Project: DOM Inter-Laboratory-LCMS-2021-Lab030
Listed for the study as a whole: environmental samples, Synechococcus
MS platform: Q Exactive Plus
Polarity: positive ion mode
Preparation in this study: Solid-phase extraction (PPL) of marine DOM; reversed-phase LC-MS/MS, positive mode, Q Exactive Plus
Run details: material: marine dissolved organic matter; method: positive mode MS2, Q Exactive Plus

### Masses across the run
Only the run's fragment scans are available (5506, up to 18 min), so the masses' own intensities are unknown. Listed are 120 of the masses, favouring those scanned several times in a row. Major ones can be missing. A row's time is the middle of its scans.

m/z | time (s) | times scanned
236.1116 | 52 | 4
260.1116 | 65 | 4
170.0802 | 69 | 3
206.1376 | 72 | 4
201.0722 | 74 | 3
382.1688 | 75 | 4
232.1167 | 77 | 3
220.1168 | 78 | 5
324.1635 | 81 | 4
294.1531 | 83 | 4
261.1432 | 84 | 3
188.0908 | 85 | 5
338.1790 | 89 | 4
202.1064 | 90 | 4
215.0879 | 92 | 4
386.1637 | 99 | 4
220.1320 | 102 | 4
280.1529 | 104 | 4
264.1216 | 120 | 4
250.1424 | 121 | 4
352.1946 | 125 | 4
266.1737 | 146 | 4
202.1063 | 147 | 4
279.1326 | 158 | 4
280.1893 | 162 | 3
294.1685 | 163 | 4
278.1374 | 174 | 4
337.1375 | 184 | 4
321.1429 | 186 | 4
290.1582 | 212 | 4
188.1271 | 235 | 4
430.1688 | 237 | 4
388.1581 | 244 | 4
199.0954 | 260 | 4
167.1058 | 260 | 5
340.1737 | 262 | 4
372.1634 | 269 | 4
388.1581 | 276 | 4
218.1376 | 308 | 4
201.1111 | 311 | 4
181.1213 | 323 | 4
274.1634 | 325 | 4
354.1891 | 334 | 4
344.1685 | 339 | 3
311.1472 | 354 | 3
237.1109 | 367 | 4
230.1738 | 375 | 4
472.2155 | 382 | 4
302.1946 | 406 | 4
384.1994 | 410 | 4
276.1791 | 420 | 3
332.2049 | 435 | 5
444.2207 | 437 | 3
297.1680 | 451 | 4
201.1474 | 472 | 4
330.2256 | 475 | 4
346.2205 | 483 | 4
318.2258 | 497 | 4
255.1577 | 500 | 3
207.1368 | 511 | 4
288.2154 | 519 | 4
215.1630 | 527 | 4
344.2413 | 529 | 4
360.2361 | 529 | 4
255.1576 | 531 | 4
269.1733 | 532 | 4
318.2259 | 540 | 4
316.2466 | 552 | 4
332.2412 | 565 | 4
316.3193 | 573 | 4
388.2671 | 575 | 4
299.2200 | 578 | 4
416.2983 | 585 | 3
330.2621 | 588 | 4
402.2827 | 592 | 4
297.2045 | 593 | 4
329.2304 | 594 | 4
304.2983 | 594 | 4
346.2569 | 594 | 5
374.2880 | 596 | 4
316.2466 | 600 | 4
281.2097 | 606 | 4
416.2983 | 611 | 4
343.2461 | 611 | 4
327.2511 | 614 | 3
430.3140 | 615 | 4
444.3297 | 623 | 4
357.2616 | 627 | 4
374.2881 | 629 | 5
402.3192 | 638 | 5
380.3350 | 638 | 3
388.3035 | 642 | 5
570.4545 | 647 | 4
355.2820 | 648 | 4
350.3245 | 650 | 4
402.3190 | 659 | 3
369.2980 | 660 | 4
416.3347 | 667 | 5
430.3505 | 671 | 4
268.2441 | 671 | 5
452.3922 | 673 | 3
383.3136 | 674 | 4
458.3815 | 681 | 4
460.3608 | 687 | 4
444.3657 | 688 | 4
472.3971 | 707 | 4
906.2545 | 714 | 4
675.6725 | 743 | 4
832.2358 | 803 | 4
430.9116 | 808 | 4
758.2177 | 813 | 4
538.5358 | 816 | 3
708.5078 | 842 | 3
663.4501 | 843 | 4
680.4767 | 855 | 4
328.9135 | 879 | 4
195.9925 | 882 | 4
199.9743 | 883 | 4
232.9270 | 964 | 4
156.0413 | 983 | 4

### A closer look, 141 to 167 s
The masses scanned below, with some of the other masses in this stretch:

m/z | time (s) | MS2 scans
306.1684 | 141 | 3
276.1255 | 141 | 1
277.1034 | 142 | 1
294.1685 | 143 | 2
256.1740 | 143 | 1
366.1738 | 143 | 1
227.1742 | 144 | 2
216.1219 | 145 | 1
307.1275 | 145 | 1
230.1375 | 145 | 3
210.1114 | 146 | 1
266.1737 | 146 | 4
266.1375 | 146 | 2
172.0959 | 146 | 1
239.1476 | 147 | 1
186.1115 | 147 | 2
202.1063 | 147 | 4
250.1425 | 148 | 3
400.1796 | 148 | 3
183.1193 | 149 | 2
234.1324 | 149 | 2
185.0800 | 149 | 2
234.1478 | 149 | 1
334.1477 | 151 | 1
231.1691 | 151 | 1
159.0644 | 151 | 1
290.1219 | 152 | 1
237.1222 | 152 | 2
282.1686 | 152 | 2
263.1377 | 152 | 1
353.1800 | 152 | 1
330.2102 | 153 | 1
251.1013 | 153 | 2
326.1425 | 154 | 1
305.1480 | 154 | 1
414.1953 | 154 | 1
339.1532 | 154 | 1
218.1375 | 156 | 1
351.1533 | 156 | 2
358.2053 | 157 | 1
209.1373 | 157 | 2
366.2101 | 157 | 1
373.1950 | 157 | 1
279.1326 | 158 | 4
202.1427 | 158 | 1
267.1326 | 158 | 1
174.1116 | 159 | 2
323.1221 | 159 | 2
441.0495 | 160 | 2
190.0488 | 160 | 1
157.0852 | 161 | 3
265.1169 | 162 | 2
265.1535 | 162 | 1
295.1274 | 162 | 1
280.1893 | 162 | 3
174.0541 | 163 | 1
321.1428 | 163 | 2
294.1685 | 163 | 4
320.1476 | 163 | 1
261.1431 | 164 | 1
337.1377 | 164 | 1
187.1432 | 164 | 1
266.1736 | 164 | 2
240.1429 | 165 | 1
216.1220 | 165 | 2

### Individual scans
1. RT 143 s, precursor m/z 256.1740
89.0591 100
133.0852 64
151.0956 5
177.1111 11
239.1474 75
[M+NH4]+ of C10H22O6: pentaethylene glycol, OCCOCCOCCOCCOCCO. Confidence 0.91. Likely class: Organooxygen compounds.
Possible structures for C10H22O6 [M+NH4]+ (probability): pentaethylene glycol, OCCOCCOCCOCCOCCO: 0.91; something else: 0.09
Peak formulas, by exact mass: 89.0591 C4H9O2+ (*CCOCCO); 133.0852 C6H13O3+ (*CCOCCOCCO); 151.0956 C6H15O4+ (*OCCOCCOCCO); 177.1111 C8H17O4+ (*CCOCCOCCOCCO); 239.1474 C10H23O6+ (NH3 lost)

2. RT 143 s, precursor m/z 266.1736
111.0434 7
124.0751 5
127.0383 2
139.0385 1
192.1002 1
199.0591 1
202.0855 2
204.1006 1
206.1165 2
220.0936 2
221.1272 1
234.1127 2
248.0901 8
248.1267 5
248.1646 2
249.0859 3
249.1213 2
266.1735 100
Composition C15H24NO3+; not identified further. This scan alone may not settle the call.

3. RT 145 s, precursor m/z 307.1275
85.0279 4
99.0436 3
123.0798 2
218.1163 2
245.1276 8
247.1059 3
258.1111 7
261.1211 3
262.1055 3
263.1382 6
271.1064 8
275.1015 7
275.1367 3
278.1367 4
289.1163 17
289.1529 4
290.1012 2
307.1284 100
Composition C15H19N2O5+; not identified further. Confidence 1.00.
Peak formulas, by exact mass: 85.0279 C4H5O2+; 99.0436 C5H7O2+; 123.0798 C8H11O+; 218.1163 C13H16NO2+ (C2H3NO3 lost); 245.1276 C14H17N2O2+ (CH2O3 lost); 247.1059 C13H15N2O3+ (C2H4O2 lost); 261.1211 C14H17N2O3+ (CH2O2 lost); 262.1055 C14H16NO4+ (CH3NO lost); 263.1382 C14H19N2O3+ (CO2 lost); 271.1064 C15H15N2O3+ (2 H2O lost); 275.1015 C14H15N2O4+ (CH4O lost); 289.1163 C15H17N2O4+ (H2O lost); 290.1012 C15H16NO5+ (NH3 lost); 307.1284 C15H19N2O5+ precursor

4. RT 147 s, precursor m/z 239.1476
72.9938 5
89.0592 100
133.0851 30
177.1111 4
Appears at about the same time as scan 1, and the two masses fit one molecule, C10H22O6, as [M+NH4]+ there and [M+H]+ here. The ion is then C10H23O6+.
Peak formulas, by exact mass: 89.0592 C4H9O2+; 133.0851 C6H13O3+; 177.1111 C8H17O4+ (C2H6O2 lost)

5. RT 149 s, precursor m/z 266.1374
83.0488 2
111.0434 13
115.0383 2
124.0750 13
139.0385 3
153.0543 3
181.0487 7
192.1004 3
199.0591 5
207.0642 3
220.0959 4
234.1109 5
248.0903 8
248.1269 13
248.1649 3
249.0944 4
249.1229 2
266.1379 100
Composition C14H20NO4+; not identified further. Confidence 0.99.
Peak formulas, by exact mass: 83.0488 C5H7O+; 111.0434 C6H7O2+; 115.0383 C5H7O3+; 124.0750 C7H10NO+; 139.0385 C7H7O3+; 153.0543 C8H9O3+; 181.0487 C9H9O4+ (C5H11N lost); 192.1004 C11H14NO2+ (C3H6O2 lost); 207.0642 C11H11O4+ (C3H9N lost); 220.0959 C12H14NO3+ (C2H6O lost); 234.1109 C13H16NO3+ (CH4O lost); 248.1269 C14H18NO3+ (H2O lost); 266.1379 C14H20NO4+ precursor

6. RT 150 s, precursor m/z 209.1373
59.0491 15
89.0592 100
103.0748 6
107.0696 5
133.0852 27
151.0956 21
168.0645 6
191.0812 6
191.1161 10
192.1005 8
C9H21O5+; most likely C9H20O5 as [M+H]+. No structure assigned. Confidence 0.98.
Possible structures for C9H20O5 [M+H]+ (probability): 2-[2-[2-(2-hydroxyethoxy)ethoxy]ethoxy]propan-1-ol, CC(CO)OCCOCCOCCO (in silico): 0.05; 1-[2-[2-(2-hydroxyethoxy)ethoxy]ethoxy]propan-1-ol, CCC(O)OCCOCCOCCO: 0.05; 3-[2-[2-(2-hydroxyethoxy)ethoxy]ethoxy]propan-1-ol, OCCCOCCOCCOCCO (in silico): 0.03; something else: 0.87
Peak formulas, by exact mass: 59.0491 C3H7O+; 89.0592 C4H9O2+; 103.0748 C5H11O2+; 107.0696 C4H11O3+; 133.0852 C6H13O3+ (C3H8O2 lost); 151.0956 C6H15O4+ (C3H6O lost)

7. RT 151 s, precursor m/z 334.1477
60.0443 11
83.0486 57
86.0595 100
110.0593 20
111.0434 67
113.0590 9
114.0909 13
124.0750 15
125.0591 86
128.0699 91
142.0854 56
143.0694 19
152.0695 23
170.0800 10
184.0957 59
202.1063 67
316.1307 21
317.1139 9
Composition C14H24NO8+; not identified further. Confidence 0.91.
Peak formulas, by exact mass: 83.0486 C5H7O+; 111.0434 C6H7O2+; 113.0590 C6H9O2+; 125.0591 C7H9O2+; 143.0694 C7H11O3+; 152.0695 C8H10NO2+; 170.0800 C8H12NO3+; 184.0957 C9H14NO3+; 202.1063 C9H16NO4+

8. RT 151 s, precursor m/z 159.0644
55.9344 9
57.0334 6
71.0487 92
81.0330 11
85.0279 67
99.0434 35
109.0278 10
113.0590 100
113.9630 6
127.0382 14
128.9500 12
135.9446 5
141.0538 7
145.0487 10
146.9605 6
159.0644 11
The ion is best explained as C7H11O4+.
Peak formulas, by exact mass: 57.0334 C3H5O+; 71.0487 C4H7O+ (C3H4O3 lost); 81.0330 C5H5O+ (C2H6O3 lost); 85.0279 C4H5O2+ (C3H6O2 lost); 99.0434 C5H7O2+ (C2H4O2 lost); 109.0278 C6H5O2+; 113.0590 C6H9O2+ (CH2O2 lost); 127.0382 C6H7O3+ (CH4O lost); 141.0538 C7H9O3+ (H2O lost); 145.0487 C6H9O4+ (CH2 lost); 159.0644 C7H11O4+ precursor

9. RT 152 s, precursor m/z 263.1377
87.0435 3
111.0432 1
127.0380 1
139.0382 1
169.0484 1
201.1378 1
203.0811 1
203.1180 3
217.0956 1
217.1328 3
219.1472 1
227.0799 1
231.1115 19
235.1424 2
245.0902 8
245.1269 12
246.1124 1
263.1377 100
Composition C14H19N2O3+; not identified further. May be an in-source fragment. Confidence 1.00.
Peak formulas, by exact mass: 87.0435 C4H7O2+; 111.0432 C6H7O2+; 127.0380 C6H7O3+; 139.0382 C7H7O3+; 201.1378 C13H17N2+ (CH2O3 lost); 203.0811 C11H11N2O2+ (C3H8O lost); 217.0956 C12H13N2O2+ (C2H6O lost); 217.1328 C13H17N2O+ (CH2O2 lost); 219.1472 C13H19N2O+ (CO2 lost); 231.1115 C13H15N2O2+ (CH4O lost); 235.1424 C13H19N2O2+ (CO lost); 245.1269 C14H17N2O2+ (H2O lost); 263.1377 C14H19N2O3+ precursor

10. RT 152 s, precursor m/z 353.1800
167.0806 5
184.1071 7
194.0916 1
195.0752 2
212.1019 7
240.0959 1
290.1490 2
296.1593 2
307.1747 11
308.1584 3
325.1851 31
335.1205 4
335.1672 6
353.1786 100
Composition C16H25N4O5+; not identified further. Confidence 1.00.
Peak formulas, by exact mass: 167.0806 C8H11N2O2+; 184.1071 C8H14N3O2+; 194.0916 C9H12N3O2+; 195.0752 C9H11N2O3+; 212.1019 C9H14N3O3+; 240.0959 C10H14N3O4+; 290.1490 C15H20N3O3+ (CH5NO2 lost); 296.1593 C14H22N3O4+ (C2H3NO lost); 307.1747 C15H23N4O3+ (CH2O2 lost); 308.1584 C15H22N3O4+ (CH3NO lost); 325.1851 C15H25N4O4+ (CO lost); 353.1786 C16H25N4O5+ precursor

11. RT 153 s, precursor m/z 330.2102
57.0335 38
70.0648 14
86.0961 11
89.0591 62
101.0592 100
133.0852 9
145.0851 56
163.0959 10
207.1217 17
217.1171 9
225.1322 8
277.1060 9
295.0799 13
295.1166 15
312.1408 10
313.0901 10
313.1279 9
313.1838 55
C13H32NO8+; most likely C13H28O8 as [M+NH4]+. No structure assigned. Confidence 0.90. Likely class: Glycerolipids.
Possible structures for C13H28O8 [M+NH4]+ (probability): OCCOCCOCCOCC(O)COCCOCCO (in silico): 0.07; OCCOCCOCCOCCOCC(O)COCCO (in silico): 0.04; pentaerythritol ethoxylate (3/4 EO/OH), OCCOCC(COCCO)(COCCO)COCCO: 0.03; something else: 0.86
Peak formulas, by exact mass: 57.0335 C3H5O+; 89.0591 C4H9O2+; 101.0592 C5H9O2+; 133.0852 C6H13O3+; 145.0851 C7H13O3+; 163.0959 C7H15O4+; 225.1322 C9H21O6+; 313.1838 C13H29O8+ (NH3 lost)

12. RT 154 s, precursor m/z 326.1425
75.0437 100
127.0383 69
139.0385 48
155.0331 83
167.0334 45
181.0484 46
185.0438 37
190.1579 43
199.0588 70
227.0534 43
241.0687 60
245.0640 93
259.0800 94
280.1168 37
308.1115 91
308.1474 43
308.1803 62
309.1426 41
Composition C12H24NO9+; not identified further. Confidence 0.97.
Peak formulas, by exact mass: 75.0437 C3H7O2+; 127.0383 C6H7O3+; 139.0385 C7H7O3+; 155.0331 C7H7O4+; 167.0334 C8H7O4+; 181.0484 C9H9O4+; 199.0588 C9H11O5+; 227.0534 C10H11O6+; 241.0687 C11H13O6+; 245.0640 C10H13O7+; 259.0800 C11H15O7+

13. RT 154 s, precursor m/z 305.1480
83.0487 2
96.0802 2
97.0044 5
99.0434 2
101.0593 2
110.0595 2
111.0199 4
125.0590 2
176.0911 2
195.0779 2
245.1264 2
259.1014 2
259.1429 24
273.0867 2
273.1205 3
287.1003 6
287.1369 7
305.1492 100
Composition C16H21N2O4+; not identified further. Confidence 0.91.
Possible structures for C16H20N2O4 [M+H]+ (probability): O=C1CC2OCC=C3CN4CCC5(C(=O)O)C(N1)C2C3CC45: 0.20; something else: 0.80
Peak formulas, by exact mass: 83.0487 C5H7O+; 96.0802 C6H10N+; 99.0434 C5H7O2+; 101.0593 C5H9O2+; 110.0595 C6H8NO+; 125.0590 C7H9O2+; 176.0911 C7H14NO4+; 245.1264 C14H17N2O2+ (C2H4O2 lost); 259.1429 C15H19N2O2+ (CH2O2 lost); 287.1369 C16H19N2O3+ (H2O lost); 305.1492 C16H21N2O4+ precursor

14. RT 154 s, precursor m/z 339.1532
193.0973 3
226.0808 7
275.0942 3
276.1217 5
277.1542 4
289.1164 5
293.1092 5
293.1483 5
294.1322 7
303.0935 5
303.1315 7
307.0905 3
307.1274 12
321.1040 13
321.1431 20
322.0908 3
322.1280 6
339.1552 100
Composition C16H23N2O6+; not identified further. Confidence 0.94.
Possible structures for C16H22N2O6 [M+H]+ (probability): Pyriferine b, C=C1CCC(OC)C(=O)C1=C(O)C1(C)NC(=O)CCC(N)C(=O)O1: 0.13; something else: 0.87
Peak formulas, by exact mass: 276.1217 C15H18NO4+ (CH5NO2 lost); 289.1164 C15H17N2O4+; 293.1483 C15H21N2O4+ (CH2O2 lost); 294.1322 C15H20NO5+ (CH3NO lost); 303.1315 C16H19N2O4+ (2 H2O lost); 307.1274 C15H19N2O5+ (CH4O lost); 321.1431 C16H21N2O5+ (H2O lost); 339.1552 C16H23N2O6+ precursor

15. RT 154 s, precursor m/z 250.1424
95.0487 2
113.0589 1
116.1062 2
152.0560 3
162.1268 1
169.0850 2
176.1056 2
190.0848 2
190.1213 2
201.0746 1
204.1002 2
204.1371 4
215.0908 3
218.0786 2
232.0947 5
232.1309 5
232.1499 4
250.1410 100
Composition C14H20NO3+; not identified further. Confidence 0.98.
Peak formulas, by exact mass: 95.0487 C6H7O+; 113.0589 C6H9O2+; 116.1062 C6H14NO+; 162.1268 C11H16N+ (C3H4O3 lost); 169.0850 C9H13O3+ (C5H7N lost); 176.1056 C11H14NO+ (C3H6O2 lost); 190.0848 C11H12NO2+ (C3H8O lost); 190.1213 C12H16NO+ (C2H4O2 lost); 204.1002 C12H14NO2+ (C2H6O lost); 204.1371 C13H18NO+ (CH2O2 lost); 232.1309 C14H18NO2+ (H2O lost); 250.1410 C14H20NO3+ precursor

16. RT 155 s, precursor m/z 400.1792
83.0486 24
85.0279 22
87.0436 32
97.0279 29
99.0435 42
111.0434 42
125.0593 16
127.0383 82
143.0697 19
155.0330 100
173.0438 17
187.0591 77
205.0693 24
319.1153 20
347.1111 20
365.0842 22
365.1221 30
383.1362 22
C15H30NO11+; most likely C15H26O11 as [M+NH4]+. No structure assigned. Confidence 0.97.
Peak formulas, by exact mass: 83.0486 C5H7O+; 85.0279 C4H5O2+; 87.0436 C4H7O2+; 97.0279 C5H5O2+; 99.0435 C5H7O2+; 111.0434 C6H7O2+; 125.0593 C7H9O2+; 127.0383 C6H7O3+; 143.0697 C7H11O3+; 155.0330 C7H7O4+; 173.0438 C7H9O5+; 187.0591 C8H11O5+; 205.0693 C8H13O6+

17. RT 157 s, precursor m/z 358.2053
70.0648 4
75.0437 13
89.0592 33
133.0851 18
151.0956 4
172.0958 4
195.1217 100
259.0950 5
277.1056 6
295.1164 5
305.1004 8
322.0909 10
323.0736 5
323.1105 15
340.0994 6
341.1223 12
C14H32NO9+; most likely C14H28O9 as [M+NH4]+. No structure assigned. Confidence 0.95.
Peak formulas, by exact mass: 75.0437 C3H7O2+; 89.0592 C4H9O2+; 133.0851 C6H13O3+; 151.0956 C6H15O4+; 172.0958 C8H14NO3+; 195.1217 C8H19O5+

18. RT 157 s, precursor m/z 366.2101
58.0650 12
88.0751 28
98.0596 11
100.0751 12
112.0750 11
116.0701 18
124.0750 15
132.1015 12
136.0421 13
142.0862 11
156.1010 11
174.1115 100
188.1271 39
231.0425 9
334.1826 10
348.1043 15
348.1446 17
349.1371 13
C16H32NO8+; most likely C16H31NO8 as [M+H]+. No structure assigned. Confidence 0.94.
Peak formulas, by exact mass: 58.0650 C3H8N+; 88.0751 C4H10NO+; 98.0596 C5H8NO+; 100.0751 C5H10NO+; 112.0750 C6H10NO+; 116.0701 C5H10NO2+; 124.0750 C7H10NO+; 132.1015 C6H14NO2+; 142.0862 C7H12NO2+; 156.1010 C8H14NO2+; 174.1115 C8H16NO3+; 188.1271 C9H18NO3+

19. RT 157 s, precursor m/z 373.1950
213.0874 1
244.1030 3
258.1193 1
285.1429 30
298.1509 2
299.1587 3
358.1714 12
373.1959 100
C17H29N2O7+; most likely C17H28N2O7 as [M+H]+. No structure assigned. Confidence 0.94.
Peak formulas, by exact mass: 285.1429 C13H21N2O5+ (C4H8O2 lost); 299.1587 C14H23N2O5+ (C3H6O2 lost); 358.1714 C16H26N2O7+•; 373.1959 C17H29N2O7+ precursor

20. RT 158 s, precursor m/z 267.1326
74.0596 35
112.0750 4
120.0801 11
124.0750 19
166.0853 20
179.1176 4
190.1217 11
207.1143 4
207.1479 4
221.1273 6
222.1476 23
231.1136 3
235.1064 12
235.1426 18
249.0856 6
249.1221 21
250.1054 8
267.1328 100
C13H19N2O4+; most likely C13H18N2O4 as [M+H]+. No structure assigned. Confidence 0.97.
Possible structures for C13H18N2O4 [M+H]+ (probability): H-Thr-Phe-OH, CC(O)C(N)C(=O)NC(Cc1ccccc1)C(=O)O: 0.18; something else: 0.82
Peak formulas, by exact mass: 74.0596 C3H8NO+; 112.0750 C6H10NO+; 120.0801 C8H10N+; 124.0750 C7H10NO+; 166.0853 C9H12NO2+; 179.1176 C10H15N2O+ (C3H4O3 lost); 190.1217 C12H16NO+ (CH3NO3 lost); 221.1273 C12H17N2O2+ (CH2O2 lost); 235.1064 C12H15N2O3+ (CH4O lost); 249.1221 C13H17N2O3+ (H2O lost); 250.1054 C13H16NO4+ (NH3 lost); 267.1328 C13H19N2O4+ precursor

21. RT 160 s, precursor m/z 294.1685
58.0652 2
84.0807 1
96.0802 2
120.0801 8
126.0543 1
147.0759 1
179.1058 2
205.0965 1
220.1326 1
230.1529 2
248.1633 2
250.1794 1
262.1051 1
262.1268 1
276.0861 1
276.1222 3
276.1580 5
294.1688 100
Composition C16H24NO4+; not identified further. Confidence 0.96.
Peak formulas, by exact mass: 58.0652 C3H8N+; 84.0807 C5H10N+; 96.0802 C6H10N+; 120.0801 C8H10N+; 126.0543 C6H8NO2+; 179.1058 C11H15O2+; 220.1326 C13H18NO2+ (C3H6O2 lost); 230.1529 C15H20NO+ (CH2O2 + H2O lost); 248.1633 C15H22NO2+ (CH2O2 lost); 250.1794 C15H24NO2+ (CO2 lost); 276.1580 C16H22NO3+ (H2O lost); 294.1688 C16H24NO4+ precursor

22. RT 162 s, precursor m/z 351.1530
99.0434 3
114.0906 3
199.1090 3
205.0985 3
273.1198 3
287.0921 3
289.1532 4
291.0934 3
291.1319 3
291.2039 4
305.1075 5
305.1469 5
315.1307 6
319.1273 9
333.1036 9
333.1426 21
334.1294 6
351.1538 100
Best ion formula, uncertain: C17H23N2O6+. Confidence 0.75.
Peak formulas, by exact mass: 99.0434 C5H7O2+; 114.0906 C6H12NO+; 273.1198 C12H19NO6+•; 289.1532 C16H21N2O3+ (CH2O3 lost); 291.1319 C15H19N2O4+ (C2H4O2 lost); 305.1469 C16H21N2O4+ (CH2O2 lost); 319.1273 C16H19N2O5+ (CH4O lost); 333.1426 C17H21N2O5+ (H2O lost); 351.1538 C17H23N2O6+ precursor

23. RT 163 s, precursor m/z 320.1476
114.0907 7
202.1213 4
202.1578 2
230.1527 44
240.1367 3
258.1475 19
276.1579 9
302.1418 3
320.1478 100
C17H22NO5+; most likely C17H21NO5 as [M+H]+. No structure assigned. Confidence 0.86.
Peak formulas, by exact mass: 114.0907 C6H12NO+; 202.1213 C13H16NO+; 202.1578 C14H20N+; 230.1527 C15H20NO+ (C2H2O4 lost); 240.1367 C16H18NO+ (CH4O4 lost); 258.1475 C16H20NO2+ (CH2O3 lost); 276.1579 C16H22NO3+ (CO2 lost); 320.1478 C17H22NO5+ precursor

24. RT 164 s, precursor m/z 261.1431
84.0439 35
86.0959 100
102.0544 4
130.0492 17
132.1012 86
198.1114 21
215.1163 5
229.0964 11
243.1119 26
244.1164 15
C11H21N2O5+; most likely C11H20N2O5 as [M+H]+. No structure assigned. Confidence 0.98.
Peak formulas, by exact mass: 84.0439 C4H6NO+; 86.0959 C5H12N+; 102.0544 C4H8NO2+; 130.0492 C5H8NO3+; 132.1012 C6H14NO2+; 198.1114 C10H16NO3+ (CH5NO2 lost); 244.1164 C11H18NO5+ (NH3 lost)

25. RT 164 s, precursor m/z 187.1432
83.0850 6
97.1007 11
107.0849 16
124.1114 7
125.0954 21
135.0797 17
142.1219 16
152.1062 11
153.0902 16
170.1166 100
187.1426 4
Composition C9H19N2O2+; not identified further. Confidence 1.00.
Possible structures for C9H18N2O2 [M+H]+ (probability): nonanediamide, NC(=O)CCCCCCCC(N)=O: 0.37; something else: 0.63
Peak formulas, by exact mass: 83.0850 C6H11+; 97.1007 C7H13+ (C2H6N2O2 lost); 107.0849 C8H11+; 124.1114 C8H14N+ (CH5NO2 lost); 125.0954 C8H13O+ (CH6N2O lost); 142.1219 C8H16NO+ (CH3NO lost); 152.1062 C9H14NO+ (H2O + NH3 lost); 170.1166 C9H16NO2+ (NH3 lost); 187.1426 C9H19N2O2+ precursor

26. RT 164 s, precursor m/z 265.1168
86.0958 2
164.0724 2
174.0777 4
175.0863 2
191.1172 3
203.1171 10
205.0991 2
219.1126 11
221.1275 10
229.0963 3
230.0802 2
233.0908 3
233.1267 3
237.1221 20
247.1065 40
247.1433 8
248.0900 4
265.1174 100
Composition C13H17N2O4+; not identified further. Confidence 0.99.
Peak formulas, by exact mass: 86.0958 C5H12N+; 174.0777 C10H10N2O+•; 175.0863 C10H11N2O+ (C3H6O3 lost); 191.1172 C11H15N2O+ (C2H2O3 lost); 203.1171 C12H15N2O+ (CH2O3 lost); 221.1275 C12H17N2O2+ (CO2 lost); 229.0963 C13H13N2O2+ (2 H2O lost); 230.0802 C13H12NO3+ (H2O + NH3 lost); 233.0908 C12H13N2O3+ (CH4O lost); 237.1221 C12H17N2O3+ (CO lost); 247.1065 C13H15N2O3+ (H2O lost); 248.0900 C13H14NO4+ (NH3 lost); 265.1174 C13H17N2O4+ precursor

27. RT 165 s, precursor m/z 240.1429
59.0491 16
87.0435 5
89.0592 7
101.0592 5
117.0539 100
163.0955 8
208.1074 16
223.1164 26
Composition C9H22NO6+; not identified further. Confidence 1.00. Likely class: Carboxylic acids and derivatives.
Peak formulas, by exact mass: 59.0491 C3H7O+; 87.0435 C4H7O2+; 89.0592 C4H9O2+; 101.0592 C5H9O2+; 117.0539 C5H9O3+; 163.0955 C7H15O4+ (C2H7NO2 lost); 223.1164 C9H19O6+ (NH3 lost)

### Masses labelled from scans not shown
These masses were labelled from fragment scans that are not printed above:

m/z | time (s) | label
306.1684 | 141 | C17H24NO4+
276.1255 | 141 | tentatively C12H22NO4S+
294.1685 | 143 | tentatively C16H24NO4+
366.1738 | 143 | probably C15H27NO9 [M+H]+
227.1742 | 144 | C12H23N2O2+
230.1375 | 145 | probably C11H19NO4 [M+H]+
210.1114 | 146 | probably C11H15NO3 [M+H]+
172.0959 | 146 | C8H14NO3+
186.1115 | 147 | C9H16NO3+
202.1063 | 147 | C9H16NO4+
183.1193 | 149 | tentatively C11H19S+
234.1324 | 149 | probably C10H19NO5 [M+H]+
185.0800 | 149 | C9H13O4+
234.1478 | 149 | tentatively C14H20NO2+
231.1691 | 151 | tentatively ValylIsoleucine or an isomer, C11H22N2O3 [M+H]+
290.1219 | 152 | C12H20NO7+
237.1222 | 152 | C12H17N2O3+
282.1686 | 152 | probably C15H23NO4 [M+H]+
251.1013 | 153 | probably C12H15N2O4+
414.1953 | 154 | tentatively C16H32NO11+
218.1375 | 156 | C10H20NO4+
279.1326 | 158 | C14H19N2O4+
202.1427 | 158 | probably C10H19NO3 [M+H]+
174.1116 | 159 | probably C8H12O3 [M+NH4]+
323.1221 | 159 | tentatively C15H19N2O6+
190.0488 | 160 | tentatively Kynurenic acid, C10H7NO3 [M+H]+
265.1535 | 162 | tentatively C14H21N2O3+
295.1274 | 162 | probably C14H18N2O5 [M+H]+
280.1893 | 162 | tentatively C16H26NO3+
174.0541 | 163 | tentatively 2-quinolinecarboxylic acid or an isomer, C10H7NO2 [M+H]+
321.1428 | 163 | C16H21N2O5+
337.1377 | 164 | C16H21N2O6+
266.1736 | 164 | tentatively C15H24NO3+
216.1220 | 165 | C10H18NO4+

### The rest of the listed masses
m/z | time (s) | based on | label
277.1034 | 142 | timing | probably [M+K]+ of the molecule that gives 256.1740 (pentaethylene glycol), usually a lab contaminant
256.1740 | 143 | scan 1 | pentaethylene glycol, C10H22O6 [M+NH4]+, usually a lab contaminant
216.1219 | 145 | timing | probably [M+H-H2O]+ of the molecule that gives 234.1324 (C10H19NO5)
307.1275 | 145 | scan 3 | C15H19N2O5+
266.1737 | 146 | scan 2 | probably C15H24NO3+
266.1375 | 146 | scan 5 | C14H20NO4+
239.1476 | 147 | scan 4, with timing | probably [M+H]+ of the molecule that gives 256.1740 (pentaethylene glycol), usually a lab contaminant
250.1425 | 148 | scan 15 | C14H20NO3+
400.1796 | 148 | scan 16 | probably C15H26O11 [M+NH4]+
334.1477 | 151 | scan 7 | C14H24NO8+
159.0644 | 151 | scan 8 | C7H11O4+
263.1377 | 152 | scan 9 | C14H19N2O3+
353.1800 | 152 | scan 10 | C16H25N4O5+
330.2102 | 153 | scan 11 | probably C13H28O8 [M+NH4]+
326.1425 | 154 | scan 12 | C12H24NO9+
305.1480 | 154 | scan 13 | C16H21N2O4+
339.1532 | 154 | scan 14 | C16H23N2O6+
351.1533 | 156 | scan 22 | tentatively C17H23N2O6+
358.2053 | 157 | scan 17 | probably C14H28O9 [M+NH4]+
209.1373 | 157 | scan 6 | probably C9H20O5 [M+H]+
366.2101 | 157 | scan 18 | probably C16H31NO8 [M+H]+
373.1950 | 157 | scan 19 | probably C17H28N2O7 [M+H]+
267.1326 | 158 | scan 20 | probably C13H18N2O4 [M+H]+
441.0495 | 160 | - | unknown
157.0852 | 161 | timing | probably [M+H]+ of the molecule that gives 174.1116 (C8H12O3)
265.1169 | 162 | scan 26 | C13H17N2O4+
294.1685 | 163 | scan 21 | C16H24NO4+
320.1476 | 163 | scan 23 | probably C17H21NO5 [M+H]+
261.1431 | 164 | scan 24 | probably C11H20N2O5 [M+H]+
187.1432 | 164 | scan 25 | C9H19N2O2+
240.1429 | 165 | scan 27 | C9H22NO6+, in a PEG-type series, so probably a contaminant

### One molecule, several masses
- At 143 s, 3 masses probably come from one molecule, pentaethylene glycol (C10H22O6), usually a lab contaminant: 256.1740 [M+NH4]+, 239.1476 [M+H]+ and 277.1034 [M+K]+.
- At 149 s, 2 masses probably come from one molecule, C10H19NO5: 234.1324 [M+H]+ and 216.1219 [M+H-H2O]+.
- At 159 s, 2 masses probably come from one molecule, C8H12O3: 174.1116 [M+NH4]+ and 157.0852 [M+H]+.